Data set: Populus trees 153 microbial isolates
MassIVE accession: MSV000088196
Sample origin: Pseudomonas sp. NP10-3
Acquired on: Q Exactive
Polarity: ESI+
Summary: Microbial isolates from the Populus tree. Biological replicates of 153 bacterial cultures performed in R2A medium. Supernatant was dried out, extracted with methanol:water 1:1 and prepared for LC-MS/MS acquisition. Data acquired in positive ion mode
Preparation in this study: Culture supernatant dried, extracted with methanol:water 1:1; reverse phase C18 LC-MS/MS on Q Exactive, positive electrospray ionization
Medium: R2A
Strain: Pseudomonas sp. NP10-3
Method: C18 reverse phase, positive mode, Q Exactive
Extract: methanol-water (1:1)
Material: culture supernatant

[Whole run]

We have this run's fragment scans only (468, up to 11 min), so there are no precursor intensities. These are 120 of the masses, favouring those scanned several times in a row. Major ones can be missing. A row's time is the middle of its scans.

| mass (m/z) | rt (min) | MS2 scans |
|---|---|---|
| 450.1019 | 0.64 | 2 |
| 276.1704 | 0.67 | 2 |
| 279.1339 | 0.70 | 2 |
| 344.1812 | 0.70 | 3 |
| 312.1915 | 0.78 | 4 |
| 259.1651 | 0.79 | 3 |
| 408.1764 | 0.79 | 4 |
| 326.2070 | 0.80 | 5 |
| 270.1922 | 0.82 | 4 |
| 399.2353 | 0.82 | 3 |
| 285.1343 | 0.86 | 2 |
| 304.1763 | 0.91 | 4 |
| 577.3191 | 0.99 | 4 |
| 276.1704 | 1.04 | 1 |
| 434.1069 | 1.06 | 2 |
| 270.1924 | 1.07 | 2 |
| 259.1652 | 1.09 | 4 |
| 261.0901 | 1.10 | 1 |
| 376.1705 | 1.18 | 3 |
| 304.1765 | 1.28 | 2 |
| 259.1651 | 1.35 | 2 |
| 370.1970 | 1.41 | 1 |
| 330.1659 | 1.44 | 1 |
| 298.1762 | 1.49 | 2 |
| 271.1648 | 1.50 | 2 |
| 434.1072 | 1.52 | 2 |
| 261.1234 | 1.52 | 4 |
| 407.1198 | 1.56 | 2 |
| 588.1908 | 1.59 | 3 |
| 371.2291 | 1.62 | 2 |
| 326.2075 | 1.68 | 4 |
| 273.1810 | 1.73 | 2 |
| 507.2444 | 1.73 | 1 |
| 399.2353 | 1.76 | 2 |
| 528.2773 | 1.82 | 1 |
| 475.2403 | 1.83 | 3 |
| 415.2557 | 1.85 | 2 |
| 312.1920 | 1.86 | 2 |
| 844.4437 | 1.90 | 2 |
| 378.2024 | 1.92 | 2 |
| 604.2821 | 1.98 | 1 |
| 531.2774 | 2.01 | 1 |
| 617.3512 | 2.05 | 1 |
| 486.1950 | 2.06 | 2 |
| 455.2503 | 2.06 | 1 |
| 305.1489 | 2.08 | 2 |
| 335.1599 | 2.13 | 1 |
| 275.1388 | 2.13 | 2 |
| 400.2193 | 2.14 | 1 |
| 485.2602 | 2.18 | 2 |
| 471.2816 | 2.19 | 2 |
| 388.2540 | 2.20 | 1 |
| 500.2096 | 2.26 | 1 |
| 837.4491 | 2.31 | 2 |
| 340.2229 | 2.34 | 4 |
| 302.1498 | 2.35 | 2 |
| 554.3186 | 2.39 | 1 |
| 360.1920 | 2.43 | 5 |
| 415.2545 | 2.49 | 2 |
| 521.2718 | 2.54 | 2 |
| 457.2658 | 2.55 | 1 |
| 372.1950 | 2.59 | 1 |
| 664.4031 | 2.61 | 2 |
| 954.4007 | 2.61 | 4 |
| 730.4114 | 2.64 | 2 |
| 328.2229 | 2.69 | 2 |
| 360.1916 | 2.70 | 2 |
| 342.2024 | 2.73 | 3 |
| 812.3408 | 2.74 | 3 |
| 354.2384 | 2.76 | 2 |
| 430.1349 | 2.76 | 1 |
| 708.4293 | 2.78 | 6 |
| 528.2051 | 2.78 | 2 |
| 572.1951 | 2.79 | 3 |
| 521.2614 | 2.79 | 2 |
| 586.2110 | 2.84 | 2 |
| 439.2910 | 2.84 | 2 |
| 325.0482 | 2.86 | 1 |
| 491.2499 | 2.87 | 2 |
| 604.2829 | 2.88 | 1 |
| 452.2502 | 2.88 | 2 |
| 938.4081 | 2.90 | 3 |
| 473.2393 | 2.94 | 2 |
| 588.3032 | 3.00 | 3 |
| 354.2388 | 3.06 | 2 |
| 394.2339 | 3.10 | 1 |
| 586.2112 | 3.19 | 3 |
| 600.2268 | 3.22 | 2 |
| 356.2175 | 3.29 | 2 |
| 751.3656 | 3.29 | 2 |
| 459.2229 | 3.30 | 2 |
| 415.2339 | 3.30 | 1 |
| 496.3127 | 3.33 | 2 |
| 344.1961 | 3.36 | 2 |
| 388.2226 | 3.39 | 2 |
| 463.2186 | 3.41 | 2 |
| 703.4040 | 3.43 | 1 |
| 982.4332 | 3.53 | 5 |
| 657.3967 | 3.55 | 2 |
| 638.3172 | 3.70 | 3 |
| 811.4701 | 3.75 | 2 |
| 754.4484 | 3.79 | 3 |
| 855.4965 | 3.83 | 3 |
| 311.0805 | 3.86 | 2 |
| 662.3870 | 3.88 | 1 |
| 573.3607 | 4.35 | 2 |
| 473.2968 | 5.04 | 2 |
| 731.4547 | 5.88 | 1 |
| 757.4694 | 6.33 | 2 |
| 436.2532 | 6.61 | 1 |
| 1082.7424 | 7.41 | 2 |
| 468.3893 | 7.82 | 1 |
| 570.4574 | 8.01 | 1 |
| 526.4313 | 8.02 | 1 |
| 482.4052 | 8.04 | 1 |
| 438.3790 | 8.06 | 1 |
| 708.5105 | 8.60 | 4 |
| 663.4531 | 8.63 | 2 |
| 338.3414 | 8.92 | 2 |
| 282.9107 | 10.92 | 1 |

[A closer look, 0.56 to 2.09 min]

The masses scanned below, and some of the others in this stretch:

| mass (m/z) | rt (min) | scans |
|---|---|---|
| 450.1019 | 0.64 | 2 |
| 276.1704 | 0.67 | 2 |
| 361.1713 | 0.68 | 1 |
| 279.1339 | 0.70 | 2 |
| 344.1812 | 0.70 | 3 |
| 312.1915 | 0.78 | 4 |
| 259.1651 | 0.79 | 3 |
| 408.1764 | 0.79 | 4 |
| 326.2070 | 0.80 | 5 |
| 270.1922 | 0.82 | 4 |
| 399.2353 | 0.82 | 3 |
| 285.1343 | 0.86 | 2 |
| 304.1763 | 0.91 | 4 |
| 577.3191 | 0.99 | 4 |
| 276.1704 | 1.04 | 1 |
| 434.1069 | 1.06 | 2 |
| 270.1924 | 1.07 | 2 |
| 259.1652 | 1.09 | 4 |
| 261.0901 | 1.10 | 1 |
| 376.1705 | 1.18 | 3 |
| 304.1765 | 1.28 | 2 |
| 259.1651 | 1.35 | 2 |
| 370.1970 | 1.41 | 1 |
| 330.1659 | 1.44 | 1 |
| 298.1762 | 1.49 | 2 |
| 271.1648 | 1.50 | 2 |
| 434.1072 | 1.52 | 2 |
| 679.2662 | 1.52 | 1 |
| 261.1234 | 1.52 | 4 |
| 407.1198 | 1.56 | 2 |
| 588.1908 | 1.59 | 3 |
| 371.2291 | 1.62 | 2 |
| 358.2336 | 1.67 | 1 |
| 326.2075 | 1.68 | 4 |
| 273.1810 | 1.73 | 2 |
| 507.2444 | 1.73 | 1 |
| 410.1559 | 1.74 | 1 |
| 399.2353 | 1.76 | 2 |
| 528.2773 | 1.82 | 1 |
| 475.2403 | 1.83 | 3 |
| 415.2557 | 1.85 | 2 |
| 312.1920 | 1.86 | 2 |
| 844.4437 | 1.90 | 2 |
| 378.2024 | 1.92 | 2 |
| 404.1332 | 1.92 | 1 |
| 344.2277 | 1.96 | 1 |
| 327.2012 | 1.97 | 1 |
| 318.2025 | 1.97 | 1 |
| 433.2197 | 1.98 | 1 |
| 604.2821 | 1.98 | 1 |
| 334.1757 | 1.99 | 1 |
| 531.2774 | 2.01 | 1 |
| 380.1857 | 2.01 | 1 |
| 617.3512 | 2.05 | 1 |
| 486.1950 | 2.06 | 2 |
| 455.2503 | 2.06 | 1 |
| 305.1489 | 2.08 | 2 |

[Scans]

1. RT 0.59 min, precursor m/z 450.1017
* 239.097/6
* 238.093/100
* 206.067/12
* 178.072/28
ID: Ion formula C14H21N5O10P+; adduct and structure open. Estimated probability 0.94. Class: Purine nucleotides.
Peak formulas, by exact mass: 178.072: C7H8N5O+; 206.067: C8H8N5O2+

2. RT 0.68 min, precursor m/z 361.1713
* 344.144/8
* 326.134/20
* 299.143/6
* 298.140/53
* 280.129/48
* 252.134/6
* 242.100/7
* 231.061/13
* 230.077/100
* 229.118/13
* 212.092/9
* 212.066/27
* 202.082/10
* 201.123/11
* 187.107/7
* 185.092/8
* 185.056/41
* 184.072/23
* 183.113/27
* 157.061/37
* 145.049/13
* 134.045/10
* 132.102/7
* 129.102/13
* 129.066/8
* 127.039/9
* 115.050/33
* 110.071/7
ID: C14H25N4O7+; most likely C14H24N4O7 as [M+H]+. No structure assigned. Estimated probability 0.99.
Peak formulas, by exact mass: 110.071: C5H8N3+; 115.050: C4H7N2O2+; 127.039: C6H7O3+; 129.066: C5H9N2O2+; 129.102: C6H13N2O+; 132.102: C6H14NO2+; 134.045: C4H8NO4+; 145.049: C6H9O4+; 157.061: C6H9N2O3+; 183.113: C9H15N2O2+; 184.072: C7H10N3O3+; 185.056: C7H9N2O4+; 185.092: C8H13N2O3+; 187.107: C8H15N2O3+; 201.123: C9H17N2O3+; 202.082: C7H12N3O4+; 212.066: C8H10N3O4+; 212.092: C10H14NO4+; 229.118: C10H17N2O4+; 230.077: C8H12N3O5+; 231.061: C8H11N2O6+; 252.134: C12H18N3O3+; 280.129: C13H18N3O4+; 298.140: C13H20N3O5+ loss of CH5NO2; 326.134: C14H20N3O6+ loss of H2O + NH3; 344.144: C14H22N3O7+ loss of NH3

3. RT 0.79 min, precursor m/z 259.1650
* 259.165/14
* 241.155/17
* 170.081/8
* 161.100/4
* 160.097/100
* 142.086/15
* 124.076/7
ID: C12H23N2O4+; most likely C12H22N2O4 as [M+H]+. No structure assigned. Estimated probability 0.98. Class: Carboxylic acids and derivatives.
Peak formulas, by exact mass: 124.076: C7H10NO+; 142.086: C7H12NO2+; 160.097: C7H14NO3+ loss of C5H9NO; 170.081: C8H12NO3+ loss of C4H11NO; 241.155: C12H21N2O3+ loss of H2O; 259.165: precursor

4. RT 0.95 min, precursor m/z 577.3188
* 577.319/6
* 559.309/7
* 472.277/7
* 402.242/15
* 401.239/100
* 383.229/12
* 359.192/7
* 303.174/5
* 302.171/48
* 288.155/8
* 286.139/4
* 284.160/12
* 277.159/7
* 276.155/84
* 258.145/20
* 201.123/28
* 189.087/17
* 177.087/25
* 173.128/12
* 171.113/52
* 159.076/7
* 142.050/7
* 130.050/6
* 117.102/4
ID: C24H45N6O10+; most likely C24H44N6O10 as [M+H]+. No structure assigned. Estimated probability 1.00.
Peak formulas, by exact mass: 117.102: C5H13N2O+; 130.050: C5H8NO3+; 142.050: C6H8NO3+; 159.076: C6H11N2O3+; 171.113: C8H15N2O2+; 173.128: C8H17N2O2+; 177.087: C6H13N2O4+; 189.087: C7H13N2O4+; 201.123: C9H17N2O3+; 258.145: C11H20N3O4+; 276.155: C11H22N3O5+; 284.160: C13H22N3O4+; 286.139: C12H20N3O5+; 288.155: C12H22N3O5+; 302.171: C13H24N3O5+; 472.277: C21H38N5O7+; 559.309: C24H43N6O9+ loss of H2O; 577.319: precursor

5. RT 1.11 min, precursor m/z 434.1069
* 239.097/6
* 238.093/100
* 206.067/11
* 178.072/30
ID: C14H21N5O9P+; most likely C14H20N5O9P as [M+H]+. No structure assigned. Estimated probability 0.96.
Peak formulas, by exact mass: 178.072: C7H8N5O+; 206.067: C8H8N5O2+; 238.093: C9H12N5O3+
Chance of each structure for C14H20N5O9P [M+H]+: COC(=O)C(C)Nc1nc2c(ncn2C2CC(O)C(COP(=O)(O)O)O2)c(=O)[nH]1 (in silico) 0.20; something else 0.80

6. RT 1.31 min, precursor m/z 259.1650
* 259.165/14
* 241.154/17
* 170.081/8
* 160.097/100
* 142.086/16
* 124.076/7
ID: C12H23N2O4+; most likely C12H22N2O4 as [M+H]+. No structure assigned. Estimated probability 0.98. Class: Carboxylic acids and derivatives.
Peak formulas, by exact mass: 124.076: C7H10NO+; 142.086: C7H12NO2+; 160.097: C7H14NO3+ loss of C5H9NO; 170.081: C8H12NO3+ loss of C4H11NO; 241.154: C12H21N2O3+ loss of H2O; 259.165: precursor

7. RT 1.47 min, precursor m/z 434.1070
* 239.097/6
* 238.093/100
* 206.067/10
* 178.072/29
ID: C14H21N5O9P+; most likely C14H20N5O9P as [M+H]+. No structure assigned. Estimated probability 0.96.
Peak formulas, by exact mass: 178.072: C7H8N5O+; 206.067: C8H8N5O2+; 238.093: C9H12N5O3+
Chance of each structure for C14H20N5O9P [M+H]+: COC(=O)C(C)Nc1nc2c(ncn2C2CC(O)C(COP(=O)(O)O)O2)c(=O)[nH]1 (in silico) 0.20; something else 0.80

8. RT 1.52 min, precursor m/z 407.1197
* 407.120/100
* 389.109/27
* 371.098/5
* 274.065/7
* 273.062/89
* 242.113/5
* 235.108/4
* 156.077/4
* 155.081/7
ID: C17H19N4O8+; most likely C17H18N4O8 as [M+H]+. No structure assigned. Estimated probability 0.99. Class: Pteridines and derivatives.
Peak formulas, by exact mass: 155.081: C7H11N2O2+; 156.077: C6H10N3O2+; 235.108: C12H15N2O3+; 371.098: C17H15N4O6+ loss of 2 H2O; 389.109: C17H17N4O7+ loss of H2O; 407.120: precursor
Chance of each structure for C17H18N4O8 [M+H]+: O=c1[nH]c(=O)c2nc(-c3ccc(O)cc3)c(=O)n(CC(O)C(O)C(O)CO)c2[nH]1 0.13; something else 0.87

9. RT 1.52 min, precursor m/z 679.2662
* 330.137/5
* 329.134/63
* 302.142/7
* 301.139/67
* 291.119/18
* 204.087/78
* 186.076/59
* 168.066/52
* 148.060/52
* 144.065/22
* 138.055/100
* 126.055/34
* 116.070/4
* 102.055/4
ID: Putatively (NAG)(anNAM)-Ae (C27H42N4O16, [M+H]+): CC(=O)NC1C(OC2C3COC(O3)C(NC(C)=O)C2OC(C)C(=O)NC(C)C(=O)NC(CCC(=O)O)C(=O)O)OC(CO)C(O)C1O.
Peak formulas, by exact mass: 116.070: C5H10NO2+; 126.055: C6H8NO2+; 138.055: C7H8NO2+; 144.065: C6H10NO3+; 148.060: C5H10NO4+; 168.066: C8H10NO3+; 186.076: C8H12NO4+; 204.087: C8H14NO5+ HexNAc oxonium; 291.119: C11H19N2O7+; 301.139: C13H21N2O6+; 329.134: C14H21N2O7+

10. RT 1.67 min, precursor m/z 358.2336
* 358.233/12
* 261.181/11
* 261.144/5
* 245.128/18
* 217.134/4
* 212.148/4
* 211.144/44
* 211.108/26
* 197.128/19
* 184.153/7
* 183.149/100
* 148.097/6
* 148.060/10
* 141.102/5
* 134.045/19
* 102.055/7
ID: C17H32N3O5+; most likely C17H31N3O5 as [M+H]+. No structure assigned. Estimated probability 0.96.
Peak formulas, by exact mass: 102.055: C4H8NO2+; 134.045: C4H8NO4+; 141.102: C7H13N2O+; 148.060: C5H10NO4+; 148.097: C6H14NO3+; 183.149: C10H19N2O+; 197.128: C10H17N2O2+; 211.108: C10H15N2O3+; 211.144: C11H19N2O2+; 245.128: C14H17N2O2+; 261.144: C11H21N2O5+ loss of C6H11N; 261.181: C12H25N2O4+ loss of C5H7NO; 358.233: precursor

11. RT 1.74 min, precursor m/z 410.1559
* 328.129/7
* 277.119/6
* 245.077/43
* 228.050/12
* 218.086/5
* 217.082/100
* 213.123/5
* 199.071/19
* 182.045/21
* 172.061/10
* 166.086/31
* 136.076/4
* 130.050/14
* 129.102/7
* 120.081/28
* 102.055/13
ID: C18H24N3O8+; most likely C18H23N3O8 as [M+H]+. No structure assigned. Estimated probability 1.00.
Peak formulas, by exact mass: 102.055: C4H8NO2+; 120.081: C8H10N+; 129.102: C6H13N2O+; 130.050: C5H8NO3+; 136.076: C8H10NO+; 166.086: C9H12NO2+; 172.061: C7H10NO4+; 182.045: C8H8NO4+; 199.071: C8H11N2O4+; 213.123: C10H17N2O3+; 217.082: C8H13N2O5+; 228.050: C9H10NO6+; 245.077: C9H13N2O6+; 277.119: C14H17N2O4+; 328.129: C17H18N3O4+
Chance of each structure for C18H23N3O8 [M+H]+: Asp-Glu-Phe, NC(CC(=O)O)C(=O)NC(CCC(=O)O)C(=O)NC(Cc1ccccc1)C(=O)O 0.46; something else 0.54

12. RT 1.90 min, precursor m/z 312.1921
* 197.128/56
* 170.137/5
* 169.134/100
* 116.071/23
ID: [M+H]+ of C15H25N3O4; a weak lead is Pro-Val-Pro, CC(C)C(NC(=O)C1CCCN1)C(=O)N1CCCC1C(=O)O or something close to it. Estimated probability 0.52. Class: Carboxylic acids and derivatives.
Peak formulas, by exact mass: 116.071: C5H10NO2+; 169.134: C9H17N2O+; 197.128: C10H17N2O2+
Chance of each structure for C15H25N3O4 [M+H]+: Pro-Val-Pro, CC(C)C(NC(=O)C1CCCN1)C(=O)N1CCCC1C(=O)O 0.30; Val-pro-pro, CC(C)C(N)C(=O)N1CCCC1C(=O)N1CCCC1C(=O)O 0.11; something else 0.59

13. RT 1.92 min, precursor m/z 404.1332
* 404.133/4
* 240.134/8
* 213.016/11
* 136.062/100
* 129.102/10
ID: C14H23N5O7P+; most likely C14H22N5O7P as [M+H]+. No structure assigned. Estimated probability 0.89. Class: Purine nucleotides.
Peak formulas, by exact mass: 129.102: C6H13N2O+; 136.062: C5H6N5+; 213.016: C5H10O7P+; 240.134: C11H18N3O3+; 404.133: precursor
Chance of each structure for C14H22N5O7P [M+H]+: CCCCOC1C(OP(=O)(O)O)C(CO)OC1n1cnc2c(N)ncnc21 (in silico) 0.07; B-Factor, CCCCOP(=O)(O)OC1C(CO)OC(n2cnc3c(N)ncnc32)C1O 0.06; CCCCOP(=O)(O)OC1C(O)C(CO)OC1n1cnc2c(N)ncnc21 (in silico) 0.03; something else 0.84

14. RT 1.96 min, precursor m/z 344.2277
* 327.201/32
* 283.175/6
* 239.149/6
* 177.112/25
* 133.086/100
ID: [M+NH4]+ of C14H30O8: heptaethylene glycol, OCCOCCOCCOCCOCCOCCOCCO. Estimated probability 0.99.
Peak formulas, by exact mass: 133.086: C6H13O3+; 177.112: C8H17O4+; 239.149: C10H23O6+; 283.175: C12H27O7+ loss of C2H7NO; 327.201: C14H31O8+ loss of NH3
Chance of each structure for C14H30O8 [M+NH4]+: heptaethylene glycol, OCCOCCOCCOCCOCCOCCOCCO 0.99; something else 0.01

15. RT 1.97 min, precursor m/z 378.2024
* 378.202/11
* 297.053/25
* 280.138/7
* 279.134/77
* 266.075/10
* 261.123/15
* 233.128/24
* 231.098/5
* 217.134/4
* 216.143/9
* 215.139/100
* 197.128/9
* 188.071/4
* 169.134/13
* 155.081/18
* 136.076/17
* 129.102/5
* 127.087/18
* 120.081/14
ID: C19H28N3O5+; most likely C19H27N3O5 as [M+H]+. No structure assigned. Estimated probability 0.98.
Peak formulas, by exact mass: 120.081: C8H10N+; 127.087: C6H11N2O+; 129.102: C6H13N2O+; 136.076: C8H10NO+; 155.081: C7H11N2O2+; 169.134: C9H17N2O+; 188.071: C11H10NO2+; 197.128: C10H17N2O2+; 215.139: C10H19N2O3+; 217.134: C13H17N2O+; 231.098: C9H15N2O5+; 233.128: C13H17N2O2+; 261.123: C14H17N2O3+; 279.134: C14H19N2O4+ loss of C5H9NO; 378.202: precursor

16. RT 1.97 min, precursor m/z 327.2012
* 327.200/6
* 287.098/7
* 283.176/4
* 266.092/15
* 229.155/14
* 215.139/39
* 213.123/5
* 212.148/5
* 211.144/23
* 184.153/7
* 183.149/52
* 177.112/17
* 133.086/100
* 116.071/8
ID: Elutes with scan 14, and together they fit one molecule, C14H30O8, as [M+NH4]+ there and [M+H]+ here. [M+H]+ of C14H30O8: heptaethylene glycol, OCCOCCOCCOCCOCCOCCOCCO, or an isomer much like it. Some main peaks are unassigned, so the spectrum may be mixed.

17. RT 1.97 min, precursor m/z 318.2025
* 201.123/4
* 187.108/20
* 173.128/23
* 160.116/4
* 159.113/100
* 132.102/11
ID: C14H28N3O5+; most likely C14H27N3O5 as [M+H]+. No structure assigned. Estimated probability 1.00. Class: Carboxylic acids and derivatives.
Peak formulas, by exact mass: 132.102: C6H14NO2+; 159.113: C7H15N2O2+; 173.128: C8H17N2O2+; 187.108: C8H15N2O3+; 201.123: C9H17N2O3+
Chance of each structure for C14H27N3O5 [M+H]+: Ser-Val-Leu, CC(C)CC(NC(=O)C(NC(=O)C(N)CO)C(C)C)C(=O)O 0.25; Ser-Val-Ile, CCC(C)C(NC(=O)C(NC(=O)C(N)CO)C(C)C)C(=O)O 0.12; something else 0.63

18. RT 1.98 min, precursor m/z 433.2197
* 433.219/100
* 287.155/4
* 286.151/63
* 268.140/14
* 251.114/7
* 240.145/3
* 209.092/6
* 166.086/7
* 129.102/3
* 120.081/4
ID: C20H29N6O5+; most likely C20H28N6O5 as [M+H]+. No structure assigned. Estimated probability 0.87. Class: Polypeptides.
Peak formulas, by exact mass: 120.081: C8H10N+; 129.102: C6H13N2O+; 166.086: C9H12NO2+; 209.092: C10H13N2O3+; 240.145: C10H18N5O2+; 251.114: C11H15N4O3+; 268.140: C11H18N5O3+; 286.151: C11H20N5O4+; 433.219: precursor

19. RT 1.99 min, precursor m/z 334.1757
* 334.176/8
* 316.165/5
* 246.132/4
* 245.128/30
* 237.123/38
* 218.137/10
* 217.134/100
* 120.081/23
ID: [M+H]+ of C17H23N3O4; a weak lead is Pro-Phe-Ala, CC(NC(=O)C(Cc1ccccc1)NC(=O)C1CCCN1)C(=O)O or something close to it. Estimated probability 0.52. Class: Polypeptides.
Peak formulas, by exact mass: 120.081: C8H10N+; 217.134: C13H17N2O+; 237.123: C12H17N2O3+ loss of C5H7NO; 245.128: C14H17N2O2+ loss of C3H7NO2; 316.165: C17H22N3O3+ loss of H2O; 334.176: precursor
Chance of each structure for C17H23N3O4 [M+H]+: Pro-Phe-Ala, CC(NC(=O)C(Cc1ccccc1)NC(=O)C1CCCN1)C(=O)O 0.39; something else 0.61

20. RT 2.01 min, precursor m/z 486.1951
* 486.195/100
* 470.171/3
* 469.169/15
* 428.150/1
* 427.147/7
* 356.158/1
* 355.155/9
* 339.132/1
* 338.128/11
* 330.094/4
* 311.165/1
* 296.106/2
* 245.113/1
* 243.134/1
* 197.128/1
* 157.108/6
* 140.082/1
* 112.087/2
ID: Losses from the precursor: NH3 to 469.169. Small ions: 157.108 C6H13N4O+, 140.082 C6H10N3O+, 112.087 C5H10N3+.

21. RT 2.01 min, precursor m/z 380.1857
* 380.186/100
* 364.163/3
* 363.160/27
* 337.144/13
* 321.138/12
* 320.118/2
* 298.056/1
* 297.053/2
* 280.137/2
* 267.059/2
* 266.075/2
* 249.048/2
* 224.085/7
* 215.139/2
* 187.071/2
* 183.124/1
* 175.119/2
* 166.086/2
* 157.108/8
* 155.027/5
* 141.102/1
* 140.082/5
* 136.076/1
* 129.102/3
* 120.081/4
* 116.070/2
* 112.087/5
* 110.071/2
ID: Losses from the precursor: NH3 to 363.160. Small ions: 157.108 C6H13N4O+, 140.082 C6H10N3O+, 136.076 C8H10NO+, 129.102 C6H13N2O+, 120.081 C8H10N+, 116.070 C5H10NO2+, 112.087 C5H10N3+, 110.071 C5H8N3+. Candidate ion formulas, none certain: C16H26N7O2S+, score 0.08.

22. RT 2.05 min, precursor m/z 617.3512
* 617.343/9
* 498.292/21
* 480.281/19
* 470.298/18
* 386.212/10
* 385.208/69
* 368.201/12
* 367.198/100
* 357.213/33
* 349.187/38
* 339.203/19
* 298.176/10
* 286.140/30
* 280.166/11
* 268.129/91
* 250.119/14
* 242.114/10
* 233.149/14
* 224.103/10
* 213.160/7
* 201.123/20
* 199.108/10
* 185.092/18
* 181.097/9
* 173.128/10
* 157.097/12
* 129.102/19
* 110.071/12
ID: Ion formula probably C27H49N6O10+. Another ion of the same compound would help confirm this. Estimated probability 0.53.
Peak formulas, by exact mass: 110.071: C5H8N3+; 129.102: C6H13N2O+; 157.097: C7H13N2O2+; 173.128: C8H17N2O2+; 181.097: C9H13N2O2+; 185.092: C8H13N2O3+; 199.108: C9H15N2O3+; 201.123: C9H17N2O3+; 213.160: C11H21N2O2+; 224.103: C10H14N3O3+; 233.149: C10H21N2O4+; 242.114: C10H16N3O4+; 250.119: C12H16N3O3+; 268.129: C12H18N3O4+; 280.166: C14H22N3O3+; 286.140: C12H20N3O5+; 298.176: C14H24N3O4+; 498.292: C23H40N5O7+

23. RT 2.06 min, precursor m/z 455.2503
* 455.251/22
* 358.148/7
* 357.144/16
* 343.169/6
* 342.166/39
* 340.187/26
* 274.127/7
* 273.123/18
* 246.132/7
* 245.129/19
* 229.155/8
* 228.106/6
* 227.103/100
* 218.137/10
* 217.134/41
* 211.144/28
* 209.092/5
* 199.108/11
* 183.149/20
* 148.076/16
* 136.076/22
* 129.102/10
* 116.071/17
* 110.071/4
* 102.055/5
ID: C21H35N4O7+; most likely C21H34N4O7 as [M+H]+. No structure assigned. Estimated probability 1.00.
Peak formulas, by exact mass: 102.055: C4H8NO2+; 110.071: C5H8N3+; 116.071: C5H10NO2+; 129.102: C6H13N2O+; 136.076: C8H10NO+; 148.076: C9H10NO+; 183.149: C10H19N2O+; 199.108: C9H15N2O3+; 209.092: C10H13N2O3+; 211.144: C11H19N2O2+; 217.134: C13H17N2O+; 227.103: C10H15N2O4+; 229.155: C11H21N2O3+; 245.129: C14H17N2O2+; 340.187: C16H26N3O5+; 342.166: C15H24N3O6+; 455.251: precursor

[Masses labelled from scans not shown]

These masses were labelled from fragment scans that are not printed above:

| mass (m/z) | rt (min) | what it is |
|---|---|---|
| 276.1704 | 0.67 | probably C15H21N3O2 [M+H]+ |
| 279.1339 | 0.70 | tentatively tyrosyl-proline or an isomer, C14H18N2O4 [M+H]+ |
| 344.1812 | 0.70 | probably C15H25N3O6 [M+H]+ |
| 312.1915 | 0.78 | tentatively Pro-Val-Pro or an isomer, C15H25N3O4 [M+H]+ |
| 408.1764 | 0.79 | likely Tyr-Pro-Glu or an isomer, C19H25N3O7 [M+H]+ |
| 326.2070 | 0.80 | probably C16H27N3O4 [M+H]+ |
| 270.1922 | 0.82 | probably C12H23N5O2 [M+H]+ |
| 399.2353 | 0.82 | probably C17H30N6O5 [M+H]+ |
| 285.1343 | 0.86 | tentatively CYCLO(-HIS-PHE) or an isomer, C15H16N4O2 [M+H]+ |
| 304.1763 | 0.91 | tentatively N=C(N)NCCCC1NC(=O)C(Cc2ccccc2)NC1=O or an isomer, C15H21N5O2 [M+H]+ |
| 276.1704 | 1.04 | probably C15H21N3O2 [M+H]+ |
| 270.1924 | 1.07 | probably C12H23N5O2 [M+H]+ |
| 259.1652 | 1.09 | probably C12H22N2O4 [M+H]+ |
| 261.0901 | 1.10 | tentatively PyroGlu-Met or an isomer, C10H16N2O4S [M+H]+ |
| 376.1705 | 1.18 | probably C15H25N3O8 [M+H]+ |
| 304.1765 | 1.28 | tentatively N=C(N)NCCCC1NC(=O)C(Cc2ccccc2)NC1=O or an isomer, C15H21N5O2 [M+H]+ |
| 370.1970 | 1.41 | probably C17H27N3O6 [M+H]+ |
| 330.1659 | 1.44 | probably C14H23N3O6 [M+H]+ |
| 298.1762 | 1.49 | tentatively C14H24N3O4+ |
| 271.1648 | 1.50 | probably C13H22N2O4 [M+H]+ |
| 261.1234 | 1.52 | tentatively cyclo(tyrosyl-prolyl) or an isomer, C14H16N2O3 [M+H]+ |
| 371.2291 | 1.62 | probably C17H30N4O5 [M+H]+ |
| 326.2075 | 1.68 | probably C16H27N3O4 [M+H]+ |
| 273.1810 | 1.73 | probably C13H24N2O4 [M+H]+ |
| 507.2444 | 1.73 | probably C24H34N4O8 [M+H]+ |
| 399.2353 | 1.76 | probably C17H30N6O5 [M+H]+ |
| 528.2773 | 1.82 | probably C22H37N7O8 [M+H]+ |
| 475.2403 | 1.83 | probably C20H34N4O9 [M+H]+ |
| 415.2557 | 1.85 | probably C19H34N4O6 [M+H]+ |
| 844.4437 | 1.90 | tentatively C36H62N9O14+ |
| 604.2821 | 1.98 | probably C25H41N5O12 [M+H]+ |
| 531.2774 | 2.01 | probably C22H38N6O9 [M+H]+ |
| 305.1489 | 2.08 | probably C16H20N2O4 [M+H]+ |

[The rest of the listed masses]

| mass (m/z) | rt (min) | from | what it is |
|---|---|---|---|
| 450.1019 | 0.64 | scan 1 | C14H21N5O10P+ |
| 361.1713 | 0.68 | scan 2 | probably C14H24N4O7 [M+H]+ |
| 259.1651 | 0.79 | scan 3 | probably C12H22N2O4 [M+H]+ |
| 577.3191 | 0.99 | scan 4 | probably C24H44N6O10 [M+H]+ |
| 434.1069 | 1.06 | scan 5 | probably C14H20N5O9P [M+H]+ |
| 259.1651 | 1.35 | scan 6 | probably C12H22N2O4 [M+H]+ |
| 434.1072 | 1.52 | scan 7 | probably C14H20N5O9P [M+H]+ |
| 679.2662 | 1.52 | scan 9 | putatively (NAG)(anNAM)-Ae, C27H42N4O16 [M+H]+ |
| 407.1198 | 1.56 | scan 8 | probably C17H18N4O8 [M+H]+ |
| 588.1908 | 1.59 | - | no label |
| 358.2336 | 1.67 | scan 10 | probably C17H31N3O5 [M+H]+ |
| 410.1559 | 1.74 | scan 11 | probably C18H23N3O8 [M+H]+ |
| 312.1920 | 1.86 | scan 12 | tentatively Pro-Val-Pro or an isomer, C15H25N3O4 [M+H]+ |
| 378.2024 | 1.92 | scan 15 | probably C19H27N3O5 [M+H]+ |
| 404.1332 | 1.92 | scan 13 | probably C14H22N5O7P [M+H]+ |
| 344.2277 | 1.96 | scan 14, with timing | probably [M+NH4]+ of the molecule that gives 327.2012 (likely heptaethylene glycol or an isomer), usually a lab contaminant |
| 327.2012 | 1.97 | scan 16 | likely heptaethylene glycol or an isomer, C14H30O8 [M+H]+ (the spectrum may be mixed), usually a lab contaminant |
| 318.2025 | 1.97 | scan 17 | probably C14H27N3O5 [M+H]+ |
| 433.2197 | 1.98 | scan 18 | probably C20H28N6O5 [M+H]+ |
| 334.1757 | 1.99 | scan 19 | tentatively Pro-Phe-Ala or an isomer, C17H23N3O4 [M+H]+ |
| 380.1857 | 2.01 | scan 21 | no label |
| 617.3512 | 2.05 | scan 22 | tentatively C27H49N6O10+ |
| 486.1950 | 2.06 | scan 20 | no label |
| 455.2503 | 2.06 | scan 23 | probably C21H34N4O7 [M+H]+ |

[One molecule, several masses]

- At 1.97 min, 2 masses probably come from one molecule, likely heptaethylene glycol or an isomer (C14H30O8), usually a lab contaminant: 327.2012 [M+H]+ and 344.2277 [M+NH4]+.